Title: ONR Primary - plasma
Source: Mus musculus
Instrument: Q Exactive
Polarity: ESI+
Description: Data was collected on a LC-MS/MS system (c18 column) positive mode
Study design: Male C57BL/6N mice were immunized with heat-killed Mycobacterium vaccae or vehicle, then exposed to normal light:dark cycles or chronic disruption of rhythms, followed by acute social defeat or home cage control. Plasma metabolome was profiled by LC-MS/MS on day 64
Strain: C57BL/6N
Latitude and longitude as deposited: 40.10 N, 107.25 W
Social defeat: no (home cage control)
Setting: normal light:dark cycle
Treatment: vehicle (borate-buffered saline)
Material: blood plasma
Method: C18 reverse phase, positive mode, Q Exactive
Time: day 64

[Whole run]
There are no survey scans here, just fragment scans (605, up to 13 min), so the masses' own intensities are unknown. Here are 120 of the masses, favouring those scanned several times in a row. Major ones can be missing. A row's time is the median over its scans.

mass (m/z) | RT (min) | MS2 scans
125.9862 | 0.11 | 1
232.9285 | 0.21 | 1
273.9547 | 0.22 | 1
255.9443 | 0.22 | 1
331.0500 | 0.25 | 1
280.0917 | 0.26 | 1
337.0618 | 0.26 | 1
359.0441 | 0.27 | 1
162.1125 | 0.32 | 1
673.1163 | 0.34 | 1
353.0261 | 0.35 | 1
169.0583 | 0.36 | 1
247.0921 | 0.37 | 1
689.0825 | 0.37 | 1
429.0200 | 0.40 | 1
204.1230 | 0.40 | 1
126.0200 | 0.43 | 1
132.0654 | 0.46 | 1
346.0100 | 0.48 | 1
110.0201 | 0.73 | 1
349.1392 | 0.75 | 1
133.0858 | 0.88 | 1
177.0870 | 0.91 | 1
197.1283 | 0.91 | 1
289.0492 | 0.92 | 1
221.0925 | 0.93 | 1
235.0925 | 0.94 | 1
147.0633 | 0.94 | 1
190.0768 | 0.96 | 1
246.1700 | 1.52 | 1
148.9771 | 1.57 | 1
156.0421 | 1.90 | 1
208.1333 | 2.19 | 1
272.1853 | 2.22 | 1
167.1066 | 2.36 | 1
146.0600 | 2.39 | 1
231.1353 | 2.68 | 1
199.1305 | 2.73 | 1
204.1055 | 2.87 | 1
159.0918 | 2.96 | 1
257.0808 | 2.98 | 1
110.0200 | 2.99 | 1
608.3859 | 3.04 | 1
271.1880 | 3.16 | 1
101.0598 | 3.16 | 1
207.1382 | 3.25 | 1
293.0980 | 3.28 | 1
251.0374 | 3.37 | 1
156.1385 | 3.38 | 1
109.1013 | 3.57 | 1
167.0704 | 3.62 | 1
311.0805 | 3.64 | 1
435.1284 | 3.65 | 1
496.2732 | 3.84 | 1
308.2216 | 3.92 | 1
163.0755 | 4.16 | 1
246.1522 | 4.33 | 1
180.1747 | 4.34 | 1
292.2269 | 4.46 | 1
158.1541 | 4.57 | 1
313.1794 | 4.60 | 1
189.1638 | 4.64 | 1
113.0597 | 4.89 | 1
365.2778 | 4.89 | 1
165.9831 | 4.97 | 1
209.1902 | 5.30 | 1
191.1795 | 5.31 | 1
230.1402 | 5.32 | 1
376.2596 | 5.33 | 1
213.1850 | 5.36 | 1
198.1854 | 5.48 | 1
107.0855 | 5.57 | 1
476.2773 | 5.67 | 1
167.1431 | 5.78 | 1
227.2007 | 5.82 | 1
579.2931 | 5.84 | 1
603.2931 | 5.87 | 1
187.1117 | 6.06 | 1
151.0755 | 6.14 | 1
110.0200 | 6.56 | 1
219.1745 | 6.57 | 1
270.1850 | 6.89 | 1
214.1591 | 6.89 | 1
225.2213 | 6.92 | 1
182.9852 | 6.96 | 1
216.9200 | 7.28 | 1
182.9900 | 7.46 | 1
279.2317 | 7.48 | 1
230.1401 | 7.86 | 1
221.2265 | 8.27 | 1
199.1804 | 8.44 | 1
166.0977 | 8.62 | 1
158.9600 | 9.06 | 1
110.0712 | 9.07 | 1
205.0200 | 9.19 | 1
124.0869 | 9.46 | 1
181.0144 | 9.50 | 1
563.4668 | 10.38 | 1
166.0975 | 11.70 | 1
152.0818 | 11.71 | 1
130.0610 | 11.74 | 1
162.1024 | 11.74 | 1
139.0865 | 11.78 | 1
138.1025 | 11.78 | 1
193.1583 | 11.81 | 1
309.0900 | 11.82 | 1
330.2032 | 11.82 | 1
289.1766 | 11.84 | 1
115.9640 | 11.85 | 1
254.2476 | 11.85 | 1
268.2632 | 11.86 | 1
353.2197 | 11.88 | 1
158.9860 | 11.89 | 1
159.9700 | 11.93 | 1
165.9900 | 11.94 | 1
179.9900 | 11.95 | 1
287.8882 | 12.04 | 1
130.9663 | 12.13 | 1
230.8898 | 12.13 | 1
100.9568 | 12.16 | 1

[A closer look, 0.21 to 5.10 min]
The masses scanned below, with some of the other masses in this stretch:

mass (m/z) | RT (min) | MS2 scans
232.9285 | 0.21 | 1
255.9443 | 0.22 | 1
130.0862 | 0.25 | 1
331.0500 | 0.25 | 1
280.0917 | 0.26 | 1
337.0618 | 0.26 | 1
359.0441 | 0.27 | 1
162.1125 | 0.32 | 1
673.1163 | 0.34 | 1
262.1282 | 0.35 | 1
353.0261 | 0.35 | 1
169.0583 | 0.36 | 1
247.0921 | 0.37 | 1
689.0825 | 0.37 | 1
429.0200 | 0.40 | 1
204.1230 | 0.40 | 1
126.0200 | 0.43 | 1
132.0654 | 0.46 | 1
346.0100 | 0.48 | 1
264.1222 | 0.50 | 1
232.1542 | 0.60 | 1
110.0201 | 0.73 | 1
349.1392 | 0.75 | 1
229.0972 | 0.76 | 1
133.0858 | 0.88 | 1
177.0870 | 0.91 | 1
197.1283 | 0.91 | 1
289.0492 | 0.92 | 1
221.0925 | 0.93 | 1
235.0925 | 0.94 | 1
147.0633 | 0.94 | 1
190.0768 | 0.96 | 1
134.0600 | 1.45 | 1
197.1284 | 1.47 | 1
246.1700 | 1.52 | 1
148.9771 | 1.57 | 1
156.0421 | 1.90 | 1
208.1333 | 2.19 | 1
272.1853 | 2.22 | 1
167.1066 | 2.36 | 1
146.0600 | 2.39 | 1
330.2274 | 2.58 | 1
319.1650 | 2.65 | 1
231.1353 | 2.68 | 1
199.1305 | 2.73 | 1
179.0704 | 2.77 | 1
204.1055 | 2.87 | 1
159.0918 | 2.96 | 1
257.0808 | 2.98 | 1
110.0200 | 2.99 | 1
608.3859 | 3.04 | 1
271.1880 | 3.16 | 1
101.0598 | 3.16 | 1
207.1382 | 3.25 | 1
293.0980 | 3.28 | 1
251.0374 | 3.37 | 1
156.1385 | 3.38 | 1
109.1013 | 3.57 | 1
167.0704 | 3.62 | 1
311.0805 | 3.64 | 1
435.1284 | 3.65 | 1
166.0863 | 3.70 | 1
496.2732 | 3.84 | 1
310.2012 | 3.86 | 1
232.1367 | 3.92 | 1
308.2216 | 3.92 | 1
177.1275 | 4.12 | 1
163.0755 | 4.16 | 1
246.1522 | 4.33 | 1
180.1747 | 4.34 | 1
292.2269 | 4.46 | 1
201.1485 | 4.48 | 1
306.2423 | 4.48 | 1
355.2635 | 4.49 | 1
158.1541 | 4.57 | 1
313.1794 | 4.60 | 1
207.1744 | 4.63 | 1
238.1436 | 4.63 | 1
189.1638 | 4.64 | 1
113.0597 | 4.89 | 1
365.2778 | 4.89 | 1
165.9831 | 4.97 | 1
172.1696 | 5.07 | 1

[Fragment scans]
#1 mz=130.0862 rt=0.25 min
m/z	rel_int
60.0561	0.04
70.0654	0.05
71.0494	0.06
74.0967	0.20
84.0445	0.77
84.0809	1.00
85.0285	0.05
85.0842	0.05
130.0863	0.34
Ion formula C6H12NO2+; adduct and structure open. Estimated probability 1.00. Likely class: Carboxylic acids and derivatives.
Peaks:
70.0654 C4H8N+ (C2H4O2 lost)
71.0494 C4H7O+ (C2H5NO lost)
74.0967 C4H12N+ (C2O2 lost)
84.0445 C4H6NO+ (C2H6O lost)
84.0809 C5H10N+ (CH2O2 lost)
85.0285 C4H5O2+ (C2H7N lost)
130.0863 C6H12NO2+ precursor

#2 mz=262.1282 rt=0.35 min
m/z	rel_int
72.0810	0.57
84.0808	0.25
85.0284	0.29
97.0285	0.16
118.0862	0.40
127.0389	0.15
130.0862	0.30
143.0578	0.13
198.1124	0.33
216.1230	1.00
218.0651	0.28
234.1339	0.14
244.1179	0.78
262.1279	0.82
Ion formula C11H20NO6+; adduct and structure open. Estimated probability 1.00. Likely class: Carboxylic acids and derivatives.
Peaks:
72.0810 C4H10N+
84.0808 C5H10N+
85.0284 C4H5O2+
97.0285 C5H5O2+
118.0862 C5H12NO2+
127.0389 C6H7O3+
130.0862 C6H12NO2+
198.1124 C10H16NO3+ (CH2O2 + H2O lost)
216.1230 C10H18NO4+ (CH2O2 lost)
218.0651 C8H12NO6+ (C3H8 lost)
234.1339 C10H20NO5+ (CO lost)
244.1179 C11H18NO5+ (H2O lost)
262.1279 C11H20NO6+ precursor
Candidates for C11H21NO7 [M+H-H2O]+, with the chance of each:
N-(1-Deoxy-1-fructosyl)valine, CC(C)C(NCC1(O)OC(CO)C(O)C1O)C(=O)O 0.15
CC(C)C(NCC(=O)C(O)C(O)C(O)CO)C(=O)O 0.10
N-(1-deoxy-fructopyranos-1-yl)-valine betaine, CC(C)C(NCC1(O)OCC(O)C(O)C1O)C(=O)O 0.04
other 0.71

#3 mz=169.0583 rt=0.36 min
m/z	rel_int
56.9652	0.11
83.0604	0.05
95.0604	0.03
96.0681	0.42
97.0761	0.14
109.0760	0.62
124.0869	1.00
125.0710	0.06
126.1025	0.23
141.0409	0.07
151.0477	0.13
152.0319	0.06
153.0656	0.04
Ion formula C5H10N2NaO3+; adduct and structure open. Some main peaks are unassigned, so the spectrum may be mixed.

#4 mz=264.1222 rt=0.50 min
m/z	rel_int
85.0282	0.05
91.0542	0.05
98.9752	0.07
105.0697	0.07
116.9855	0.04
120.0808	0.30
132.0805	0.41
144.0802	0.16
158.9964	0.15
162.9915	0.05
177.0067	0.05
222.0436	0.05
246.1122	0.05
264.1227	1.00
Ion formula C14H18NO4+; adduct and structure open. Estimated probability 0.99.
Peaks:
85.0282 C4H5O2+
91.0542 C7H7+
105.0697 C8H9+
120.0808 C8H10N+
132.0805 C9H10N+
144.0802 C10H10N+
246.1122 C14H16NO3+ (H2O lost)
264.1227 C14H18NO4+ precursor

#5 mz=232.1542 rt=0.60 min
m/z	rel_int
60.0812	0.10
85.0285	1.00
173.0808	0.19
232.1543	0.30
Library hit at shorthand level: CAR 4:0 | C11H21NO4 | [M+H]+. Belongs to acylcarnitine.
Peaks:
60.0812 C3H10N+
85.0285 C4H5O2+
173.0808 C8H13O4+ (C3H9N lost)
232.1543 C11H22NO4+ precursor

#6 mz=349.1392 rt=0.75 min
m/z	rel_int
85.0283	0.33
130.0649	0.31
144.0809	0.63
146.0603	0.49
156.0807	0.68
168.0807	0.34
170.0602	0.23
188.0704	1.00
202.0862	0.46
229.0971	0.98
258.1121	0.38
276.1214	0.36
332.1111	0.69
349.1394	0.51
C17H21N2O6+; most likely C17H20N2O6 as [M+H]+. No structure assigned. Estimated probability 0.84.
Peaks:
85.0283 C4H5O2+
130.0649 C9H8N+
144.0809 C10H10N+
146.0603 C9H8NO+
156.0807 C11H10N+
168.0807 C12H10N+
170.0602 C11H8NO+
188.0704 C11H10NO2+
202.0862 C12H12NO2+
229.0971 C13H13N2O2+
258.1121 C15H16NO3+ (C2H5NO3 lost)
349.1394 C17H21N2O6+ precursor

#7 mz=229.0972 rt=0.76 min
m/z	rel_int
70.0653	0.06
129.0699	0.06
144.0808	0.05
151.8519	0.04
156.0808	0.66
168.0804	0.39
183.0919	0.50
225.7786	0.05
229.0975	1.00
Ion formula C13H13N2O2+; adduct and structure open. Estimated probability 1.00.
Peaks:
70.0653 C4H8N+
129.0699 C10H9+
144.0808 C10H10N+ (C3H3NO2 lost)
156.0808 C11H10N+ (C2H3NO2 lost)
168.0804 C12H10N+ (CH3NO2 lost)
183.0919 C12H11N2+ (CH2O2 lost)
229.0975 C13H13N2O2+ precursor

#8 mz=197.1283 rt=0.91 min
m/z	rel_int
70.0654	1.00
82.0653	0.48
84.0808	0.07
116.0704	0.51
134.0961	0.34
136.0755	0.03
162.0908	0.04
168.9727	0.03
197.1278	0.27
Ion formula C10H17N2O2+; adduct and structure open. Estimated probability 1.00. Likely class: Carboxylic acids and derivatives.
Peaks:
70.0654 C4H8N+
82.0653 C5H8N+
84.0808 C5H10N+
116.0704 C5H10NO2+ (C5H7N lost)
134.0961 C9H12N+ (CH5NO2 lost)
197.1278 C10H17N2O2+ precursor

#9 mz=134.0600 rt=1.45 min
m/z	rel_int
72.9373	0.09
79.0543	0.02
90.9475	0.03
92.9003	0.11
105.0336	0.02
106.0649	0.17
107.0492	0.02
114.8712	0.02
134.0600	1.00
Ion formula C8H8NO+; adduct and structure open. Estimated probability 0.95.
Peaks:
79.0543 C6H7+ (C2HNO lost)
105.0336 C7H5O+ (CH3N lost)
106.0649 C7H8N+ (CO lost)
107.0492 C7H7O+ (HCN lost)
134.0600 C8H8NO+ precursor

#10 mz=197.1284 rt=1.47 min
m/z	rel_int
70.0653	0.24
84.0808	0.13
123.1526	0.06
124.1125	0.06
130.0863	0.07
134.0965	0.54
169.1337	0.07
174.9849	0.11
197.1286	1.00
[M+H]+ of C10H16N2O2; best candidate, uncertain: alpha-Amino-1H-pyrrole-1-hexanoic acid, NC(CCCCn1cccc1)C(=O)O. Estimated probability 0.53.
Peaks:
70.0653 C4H8N+
84.0808 C5H10N+
124.1125 C8H14N+ (C2H3NO2 lost)
130.0863 C6H12NO2+ (C4H5N lost)
134.0965 C9H12N+ (CH5NO2 lost)
169.1337 C9H17N2O+ (CO lost)
197.1286 C10H17N2O2+ precursor
Candidates for C10H16N2O2 [M+H]+, with the chance of each:
alpha-Amino-1H-pyrrole-1-hexanoic acid, NC(CCCCn1cccc1)C(=O)O 0.53
Amyclenomycin, NC1C=CC(CCC(N)C(=O)O)C=C1 0.04
other 0.43

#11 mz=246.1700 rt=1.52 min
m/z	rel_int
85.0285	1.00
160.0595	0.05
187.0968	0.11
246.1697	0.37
Ion formula C12H24NO4+; adduct and structure open. Estimated probability 0.96.
Peaks:
85.0285 C4H5O2+
160.0595 C6H10NO4+ (C6H14 lost)
187.0968 C9H15O4+ (C3H9N lost)
246.1697 C12H24NO4+ precursor

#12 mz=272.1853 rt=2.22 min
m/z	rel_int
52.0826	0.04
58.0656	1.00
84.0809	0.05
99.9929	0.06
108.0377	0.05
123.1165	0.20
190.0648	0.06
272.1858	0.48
C14H26NO4+; most likely C14H25NO4 as [M+H]+. No structure assigned. Estimated probability 0.95. Likely class: Fatty Acyls.
Peaks:
58.0656 C3H8N+
84.0809 C5H10N+
123.1165 C9H15+
272.1858 C14H26NO4+ precursor
Candidates for C14H25NO4 [M+H]+, with the chance of each:
COC(=O)CCC(=O)OC1CC(C)(C)NC(C)(C)C1 0.25
CC1(C)CC(OC(=O)CCCC(=O)O)CC(C)(C)N1 0.23
CC(CC(=O)OC1CC(C)(C)NC(C)(C)C1)C(=O)O 0.04
other 0.48

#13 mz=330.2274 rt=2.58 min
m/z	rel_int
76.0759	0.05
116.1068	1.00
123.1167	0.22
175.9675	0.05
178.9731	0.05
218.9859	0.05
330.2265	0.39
C17H32NO5+; most likely C17H31NO5 as [M+H]+. No structure assigned. Estimated probability 0.94. Likely class: Fatty Acyls.
Peaks:
76.0759 C3H10NO+
116.1068 C6H14NO+
123.1167 C9H15+
330.2265 C17H32NO5+ precursor
Candidates for C17H31NO5 [M+H]+, with the chance of each:
COCCN1C(C)(C)CC(OC(=O)CCCC(=O)O)CC1(C)C (in silico) 0.09
COCCN1C(C)(C)CC(OC(=O)CCC(=O)OC)CC1(C)C (in silico) 0.06
other 0.85

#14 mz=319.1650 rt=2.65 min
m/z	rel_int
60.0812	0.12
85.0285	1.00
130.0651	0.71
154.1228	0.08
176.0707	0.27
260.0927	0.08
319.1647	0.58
[M+H]+ of C17H22N2O4, probably C[N+](C)(C)CC(CC(=O)[O-])OC(=O)Cc1c[nH]c2ccccc12. Estimated probability 0.71.
Peaks:
60.0812 C3H10N+ protonated trimethylamine
85.0285 C4H5O2+ acylcarnitine marker
130.0651 C9H8N+ indolylmethyl (quinolinium)
154.1228 C9H16NO+
176.0707 C10H10NO2+ (*OC(=O)Cc1c[nH]c2ccccc12)
319.1647 C17H23N2O4+ precursor
Candidates for C17H22N2O4 [M+H]+, with the chance of each:
C[N+](C)(C)CC(CC(=O)[O-])OC(=O)Cc1c[nH]c2ccccc12 0.71
other 0.29

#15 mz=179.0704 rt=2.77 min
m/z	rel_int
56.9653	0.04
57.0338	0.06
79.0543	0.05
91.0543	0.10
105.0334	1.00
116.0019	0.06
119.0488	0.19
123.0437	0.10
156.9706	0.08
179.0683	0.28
Ion formula C10H11O3+; adduct and structure open. Estimated probability 1.00. Likely class: Benzene and substituted derivatives.
Peaks:
57.0338 C3H5O+
79.0543 C6H7+
91.0543 C7H7+ (C3H4O3 lost)
105.0334 C7H5O+ (C3H6O2 lost)
119.0488 C8H7O+ (C2H4O2 lost)
123.0437 C7H7O2+ (C3H4O lost)
179.0683 C10H11O3+ precursor

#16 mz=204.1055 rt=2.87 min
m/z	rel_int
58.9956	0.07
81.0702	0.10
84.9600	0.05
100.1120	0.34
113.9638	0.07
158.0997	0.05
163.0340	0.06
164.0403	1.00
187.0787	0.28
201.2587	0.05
Ion formula probably C9H18NO2S+. This spectrum alone may not be enough to confirm it. Some main peaks are unassigned, so the spectrum may be mixed.

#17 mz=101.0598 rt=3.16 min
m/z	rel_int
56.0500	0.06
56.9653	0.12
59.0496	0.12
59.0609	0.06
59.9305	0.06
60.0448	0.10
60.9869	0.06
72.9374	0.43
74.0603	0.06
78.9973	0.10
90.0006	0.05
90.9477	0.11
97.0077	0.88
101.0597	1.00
Ion formula probably C5H9O2+. This spectrum alone may not be enough to confirm it. Some main peaks are unassigned, so the spectrum may be mixed.

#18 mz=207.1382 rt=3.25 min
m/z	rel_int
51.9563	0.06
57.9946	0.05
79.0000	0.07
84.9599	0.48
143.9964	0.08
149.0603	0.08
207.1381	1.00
Ion formula probably C13H19O2+. This spectrum alone may not be enough to confirm it.

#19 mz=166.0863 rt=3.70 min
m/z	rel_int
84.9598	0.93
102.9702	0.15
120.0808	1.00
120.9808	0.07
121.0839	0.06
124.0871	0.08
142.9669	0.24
[M+H]+ of C9H11NO2; probably Phenylalanine, NC(Cc1ccccc1)C(=O)O or a near isomer. Some main peaks are unassigned, so the spectrum may be mixed.

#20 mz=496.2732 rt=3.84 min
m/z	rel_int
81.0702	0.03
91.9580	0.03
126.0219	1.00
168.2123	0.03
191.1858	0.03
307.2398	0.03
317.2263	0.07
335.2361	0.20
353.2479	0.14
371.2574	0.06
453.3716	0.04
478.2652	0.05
C26H42NO6S+; most likely C26H41NO6S as [M+H]+. No structure assigned. Estimated probability 0.77. Likely class: Steroids and steroid derivatives.
Peaks:
126.0219 C2H8NO3S+
317.2263 C24H29+
335.2361 C24H31O+
353.2479 C24H33O2+
371.2574 C24H35O3+

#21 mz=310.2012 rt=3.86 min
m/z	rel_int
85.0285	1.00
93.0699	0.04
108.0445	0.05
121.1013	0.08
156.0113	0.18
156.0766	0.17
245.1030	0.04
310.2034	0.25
Ion formula C17H28NO4+; adduct and structure open. Estimated probability 0.94. Likely class: Fatty Acyls.
Peaks:
85.0285 C4H5O2+
93.0699 C7H9+
108.0445 C6H6NO+
121.1013 C9H13+
310.2034 C17H28NO4+ precursor

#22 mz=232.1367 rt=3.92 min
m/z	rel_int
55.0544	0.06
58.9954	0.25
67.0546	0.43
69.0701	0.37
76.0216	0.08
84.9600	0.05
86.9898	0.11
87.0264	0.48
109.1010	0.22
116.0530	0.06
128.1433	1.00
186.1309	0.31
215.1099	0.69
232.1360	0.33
[M+H]+ of C11H21NO2S; best candidate, uncertain: 2-heptyl-1,3-thiazolidine-4-carboxylic acid, CCCCCCCC1NC(C(=O)O)CS1. Estimated probability 0.52. Likely class: Carboxylic acids and derivatives.
Peaks:
55.0544 C4H7+
58.9954 C2H3S+
67.0546 C5H7+
69.0701 C5H9+
76.0216 C2H6NS+
86.9898 C3H3OS+
87.0264 C4H7S+
109.1010 C8H13+
116.0530 C5H10NS+
128.1433 C8H18N+
186.1309 C10H20NS+ (CH2O2 lost)
215.1099 C11H19O2S+ (NH3 lost)
232.1360 C11H22NO2S+ precursor
Candidates for C11H21NO2S [M+H]+, with the chance of each:
2-heptyl-1,3-thiazolidine-4-carboxylic acid, CCCCCCCC1NC(C(=O)O)CS1 0.52
2-heptan-3-yl-1,3-thiazolidine-4-carboxylic acid, CCCCC(CC)C1NC(C(=O)O)CS1 0.06
other 0.42

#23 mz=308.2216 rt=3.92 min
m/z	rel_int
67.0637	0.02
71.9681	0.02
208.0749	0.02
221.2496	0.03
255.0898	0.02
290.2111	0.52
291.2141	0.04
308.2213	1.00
Ion formula C18H30NO3+; adduct and structure open. Estimated probability 0.98.
Peaks:
290.2111 C18H28NO2+ (H2O lost)
308.2213 C18H30NO3+ precursor
Candidates for C18H29NO3 [M+H]+, with the chance of each:
O=C(O)CC1(CN2CC3(CCCCC3)CC2=O)CCCCC1 0.16
other 0.84

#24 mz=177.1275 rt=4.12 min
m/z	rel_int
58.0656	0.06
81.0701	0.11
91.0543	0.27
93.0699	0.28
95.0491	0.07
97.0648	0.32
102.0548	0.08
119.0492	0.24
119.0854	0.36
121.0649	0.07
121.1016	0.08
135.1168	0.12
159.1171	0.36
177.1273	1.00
Ion formula C12H17O+; adduct and structure open. Estimated probability 1.00.
Peaks:
81.0701 C6H9+ (C6H8O lost)
91.0543 C7H7+ (C5H10O lost)
93.0699 C7H9+ (C5H8O lost)
95.0491 C6H7O+ (C6H10 lost)
97.0648 C6H9O+ (C6H8 lost)
119.0492 C8H7O+ (C4H10 lost)
119.0854 C9H11+ (C3H6O lost)
121.0649 C8H9O+ (C4H8 lost)
121.1016 C9H13+ (C3H4O lost)
135.1168 C10H15+ (C2H2O lost)
159.1171 C12H15+ (H2O lost)
177.1273 C12H17O+ precursor

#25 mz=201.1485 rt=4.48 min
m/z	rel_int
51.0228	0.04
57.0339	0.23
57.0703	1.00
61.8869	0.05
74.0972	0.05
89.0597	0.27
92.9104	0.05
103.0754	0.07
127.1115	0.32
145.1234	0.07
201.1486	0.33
Ion formula C11H21O3+; adduct and structure open. Estimated probability 1.00.
Peaks:
51.0228 C4H3+
57.0339 C3H5O+
57.0703 C4H9+
103.0754 C5H11O2+ (C6H10O lost)
127.1115 C8H15O+ (C3H6O2 lost)
201.1486 C11H21O3+ precursor

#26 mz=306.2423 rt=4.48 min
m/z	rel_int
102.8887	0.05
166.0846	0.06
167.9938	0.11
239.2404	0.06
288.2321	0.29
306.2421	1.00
Ion formula C19H32NO2+; adduct and structure open. Estimated probability 0.96.
Peaks:
288.2321 C19H30NO+ (H2O lost)
306.2421 C19H32NO2+ precursor

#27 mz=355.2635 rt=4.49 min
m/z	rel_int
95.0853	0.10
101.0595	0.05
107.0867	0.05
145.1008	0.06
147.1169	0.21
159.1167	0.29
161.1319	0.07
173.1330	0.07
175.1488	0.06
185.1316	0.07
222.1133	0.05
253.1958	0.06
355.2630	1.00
Ion formula C24H35O2+; adduct and structure open. Estimated probability 0.95. Likely class: Steroids and steroid derivatives.
Peaks:
95.0853 C7H11+
101.0595 C5H9O2+
145.1008 C11H13+
147.1169 C11H15+
159.1167 C12H15+
161.1319 C12H17+
173.1330 C13H17+
175.1488 C13H19+
185.1316 C14H17+
253.1958 C19H25+
355.2630 C24H35O2+ precursor
Candidates, with the chance of each:
3beta,6beta-Dihydroxychol-4-en-24-oic Acid, CC(CCC(=O)O)C1CCC2C3CC(O)C4=CC(O)CCC4(C)C3CCC12C as [M+H-2H2O]+ 0.09
3beta,7beta-Dihydroxychol-5-en-24-oic Acid, CC(CCC(=O)O)C1CCC2C3C(O)C=C4CC(O)CCC4(C)C3CCC12C as [M+H-2H2O]+ 0.05
C=C(C)C1=CCC2C3CC=C4CC(OC(C)=O)CCC4(C)C3CCC12C as [M+H]+ 0.03
other 0.83

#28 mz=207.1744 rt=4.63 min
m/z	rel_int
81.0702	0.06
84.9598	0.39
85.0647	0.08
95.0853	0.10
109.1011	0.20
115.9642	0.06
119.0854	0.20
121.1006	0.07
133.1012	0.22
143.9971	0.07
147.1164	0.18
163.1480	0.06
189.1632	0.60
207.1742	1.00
Ion formula C14H23O+; adduct and structure open. Estimated probability 0.92.
Peaks:
81.0702 C6H9+
85.0647 C5H9O+
95.0853 C7H11+
109.1011 C8H13+ (C6H10O lost)
119.0854 C9H11+ (C5H12O lost)
121.1006 C9H13+ (C5H10O lost)
133.1012 C10H13+ (C4H10O lost)
147.1164 C11H15+ (C3H8O lost)
163.1480 C12H19+ (C2H4O lost)
189.1632 C14H21+ (H2O lost)
207.1742 C14H23O+ precursor

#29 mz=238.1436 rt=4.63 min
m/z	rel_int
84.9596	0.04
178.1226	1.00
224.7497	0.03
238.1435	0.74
C13H20NO3+; most likely C13H19NO3 as [M+H]+. No structure assigned. Estimated probability 0.83.
Peaks:
178.1226 C11H16NO+ (C2H4O2 lost)
238.1435 C13H20NO3+ precursor

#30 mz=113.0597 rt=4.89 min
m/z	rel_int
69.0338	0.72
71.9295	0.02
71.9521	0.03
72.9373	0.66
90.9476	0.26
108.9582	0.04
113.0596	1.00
[M+H-H2O]+ of C6H10O3; best candidate, uncertain: (Hydroxyethyl)methacrylate, C=C(C)C(=O)OCCO.

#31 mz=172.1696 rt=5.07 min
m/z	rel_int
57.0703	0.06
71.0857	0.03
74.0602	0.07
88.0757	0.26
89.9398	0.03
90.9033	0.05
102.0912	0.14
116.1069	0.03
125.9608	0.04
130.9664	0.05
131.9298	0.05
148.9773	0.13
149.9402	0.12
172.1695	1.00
C10H22NO+; most likely C10H21NO as [M+H]+. No structure assigned. Estimated probability 0.97.
Peaks:
57.0703 C4H9+
71.0857 C5H11+
74.0602 C3H8NO+ (C7H14 lost)
88.0757 C4H10NO+ (C6H12 lost)
102.0912 C5H12NO+ (C5H10 lost)
116.1069 C6H14NO+ (C4H8 lost)
172.1695 C10H22NO+ precursor
Candidates for C10H21NO [M+H]+, with the chance of each:
Decanamide, CCCCCCCCCC(N)=O 0.49
other 0.51

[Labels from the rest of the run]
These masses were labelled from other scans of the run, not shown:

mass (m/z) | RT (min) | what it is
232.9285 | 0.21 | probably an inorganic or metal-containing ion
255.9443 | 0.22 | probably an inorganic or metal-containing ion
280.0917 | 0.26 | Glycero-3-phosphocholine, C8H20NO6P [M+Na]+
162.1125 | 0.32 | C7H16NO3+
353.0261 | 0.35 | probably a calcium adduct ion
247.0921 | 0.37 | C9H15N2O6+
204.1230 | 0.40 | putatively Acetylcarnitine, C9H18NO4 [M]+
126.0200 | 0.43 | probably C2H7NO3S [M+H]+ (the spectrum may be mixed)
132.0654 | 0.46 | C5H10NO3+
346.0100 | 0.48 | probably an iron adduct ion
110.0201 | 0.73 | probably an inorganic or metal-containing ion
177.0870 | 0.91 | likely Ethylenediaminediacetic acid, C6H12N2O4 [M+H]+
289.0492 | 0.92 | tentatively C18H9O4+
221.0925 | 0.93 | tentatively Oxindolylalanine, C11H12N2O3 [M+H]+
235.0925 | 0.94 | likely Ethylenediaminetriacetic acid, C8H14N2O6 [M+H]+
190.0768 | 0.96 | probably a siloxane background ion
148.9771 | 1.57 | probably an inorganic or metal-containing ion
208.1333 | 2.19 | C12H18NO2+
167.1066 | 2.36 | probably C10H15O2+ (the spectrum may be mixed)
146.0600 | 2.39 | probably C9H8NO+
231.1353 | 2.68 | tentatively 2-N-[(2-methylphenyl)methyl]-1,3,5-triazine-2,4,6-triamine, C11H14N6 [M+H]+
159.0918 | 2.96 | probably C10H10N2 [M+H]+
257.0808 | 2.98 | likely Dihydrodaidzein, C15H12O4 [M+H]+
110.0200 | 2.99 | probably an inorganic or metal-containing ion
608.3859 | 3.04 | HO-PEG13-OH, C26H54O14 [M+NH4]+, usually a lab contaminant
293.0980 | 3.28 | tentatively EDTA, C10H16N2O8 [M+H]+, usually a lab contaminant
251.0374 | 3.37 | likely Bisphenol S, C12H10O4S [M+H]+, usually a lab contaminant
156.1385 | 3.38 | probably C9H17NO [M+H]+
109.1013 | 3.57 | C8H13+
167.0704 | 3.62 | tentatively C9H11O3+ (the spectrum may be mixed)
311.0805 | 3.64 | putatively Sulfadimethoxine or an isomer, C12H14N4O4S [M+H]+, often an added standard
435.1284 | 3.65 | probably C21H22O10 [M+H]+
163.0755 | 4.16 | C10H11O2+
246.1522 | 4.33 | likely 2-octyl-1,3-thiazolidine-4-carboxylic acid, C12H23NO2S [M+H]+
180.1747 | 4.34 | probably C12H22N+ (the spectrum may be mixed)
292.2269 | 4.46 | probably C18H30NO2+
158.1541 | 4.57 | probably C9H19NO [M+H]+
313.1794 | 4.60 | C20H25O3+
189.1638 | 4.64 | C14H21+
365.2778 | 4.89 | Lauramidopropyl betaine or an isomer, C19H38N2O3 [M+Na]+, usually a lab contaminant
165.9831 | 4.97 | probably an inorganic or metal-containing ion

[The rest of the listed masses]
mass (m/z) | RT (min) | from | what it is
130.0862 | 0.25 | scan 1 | C6H12NO2+
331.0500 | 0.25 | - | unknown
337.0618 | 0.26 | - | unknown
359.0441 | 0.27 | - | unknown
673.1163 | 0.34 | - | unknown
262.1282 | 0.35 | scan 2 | C11H20NO6+
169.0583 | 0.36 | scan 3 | probably C5H10N2NaO3+ (the spectrum may be mixed)
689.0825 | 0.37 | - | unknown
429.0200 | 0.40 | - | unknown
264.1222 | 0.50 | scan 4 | C14H18NO4+
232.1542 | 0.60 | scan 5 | putatively CAR 4:0, C11H21NO4 [M+H]+
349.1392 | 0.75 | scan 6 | probably C17H20N2O6 [M+H]+
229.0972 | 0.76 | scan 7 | C13H13N2O2+
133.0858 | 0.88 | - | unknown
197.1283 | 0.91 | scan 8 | C10H17N2O2+
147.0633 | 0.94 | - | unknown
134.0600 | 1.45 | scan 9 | C8H8NO+
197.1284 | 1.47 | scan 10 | tentatively alpha-Amino-1H-pyrrole-1-hexanoic acid, C10H16N2O2 [M+H]+
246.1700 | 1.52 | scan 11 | C12H24NO4+
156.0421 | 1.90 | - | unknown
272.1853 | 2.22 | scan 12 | probably C14H25NO4 [M+H]+
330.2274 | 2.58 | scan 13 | probably C17H31NO5 [M+H]+
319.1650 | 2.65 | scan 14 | likely C[N+](C)(C)CC(CC(=O)[O-])OC(=O)Cc1c[nH]c2ccccc12, C17H22N2O4 [M+H]+
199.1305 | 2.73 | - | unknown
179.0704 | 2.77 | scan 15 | C10H11O3+
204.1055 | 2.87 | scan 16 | tentatively C9H18NO2S+ (the spectrum may be mixed)
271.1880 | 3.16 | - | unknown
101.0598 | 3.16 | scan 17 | tentatively C5H9O2+ (the spectrum may be mixed)
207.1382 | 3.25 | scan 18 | tentatively C13H19O2+
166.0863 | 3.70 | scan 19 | likely Phenylalanine or an isomer, C9H11NO2 [M+H]+ (the spectrum may be mixed)
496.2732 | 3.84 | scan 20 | probably C26H41NO6S [M+H]+
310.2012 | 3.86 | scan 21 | C17H28NO4+
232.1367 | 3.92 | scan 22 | tentatively 2-heptyl-1,3-thiazolidine-4-carboxylic acid, C11H21NO2S [M+H]+
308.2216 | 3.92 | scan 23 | C18H30NO3+
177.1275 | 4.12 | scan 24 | C12H17O+
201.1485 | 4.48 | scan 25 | C11H21O3+
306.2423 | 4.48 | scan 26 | C19H32NO2+
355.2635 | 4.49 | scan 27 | C24H35O2+
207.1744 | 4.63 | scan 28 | C14H23O+
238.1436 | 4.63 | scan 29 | probably C13H19NO3 [M+H]+
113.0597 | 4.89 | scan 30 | tentatively (Hydroxyethyl)methacrylate, C6H10O3 [M+H-H2O]+, usually a lab contaminant
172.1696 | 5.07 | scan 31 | probably C10H21NO [M+H]+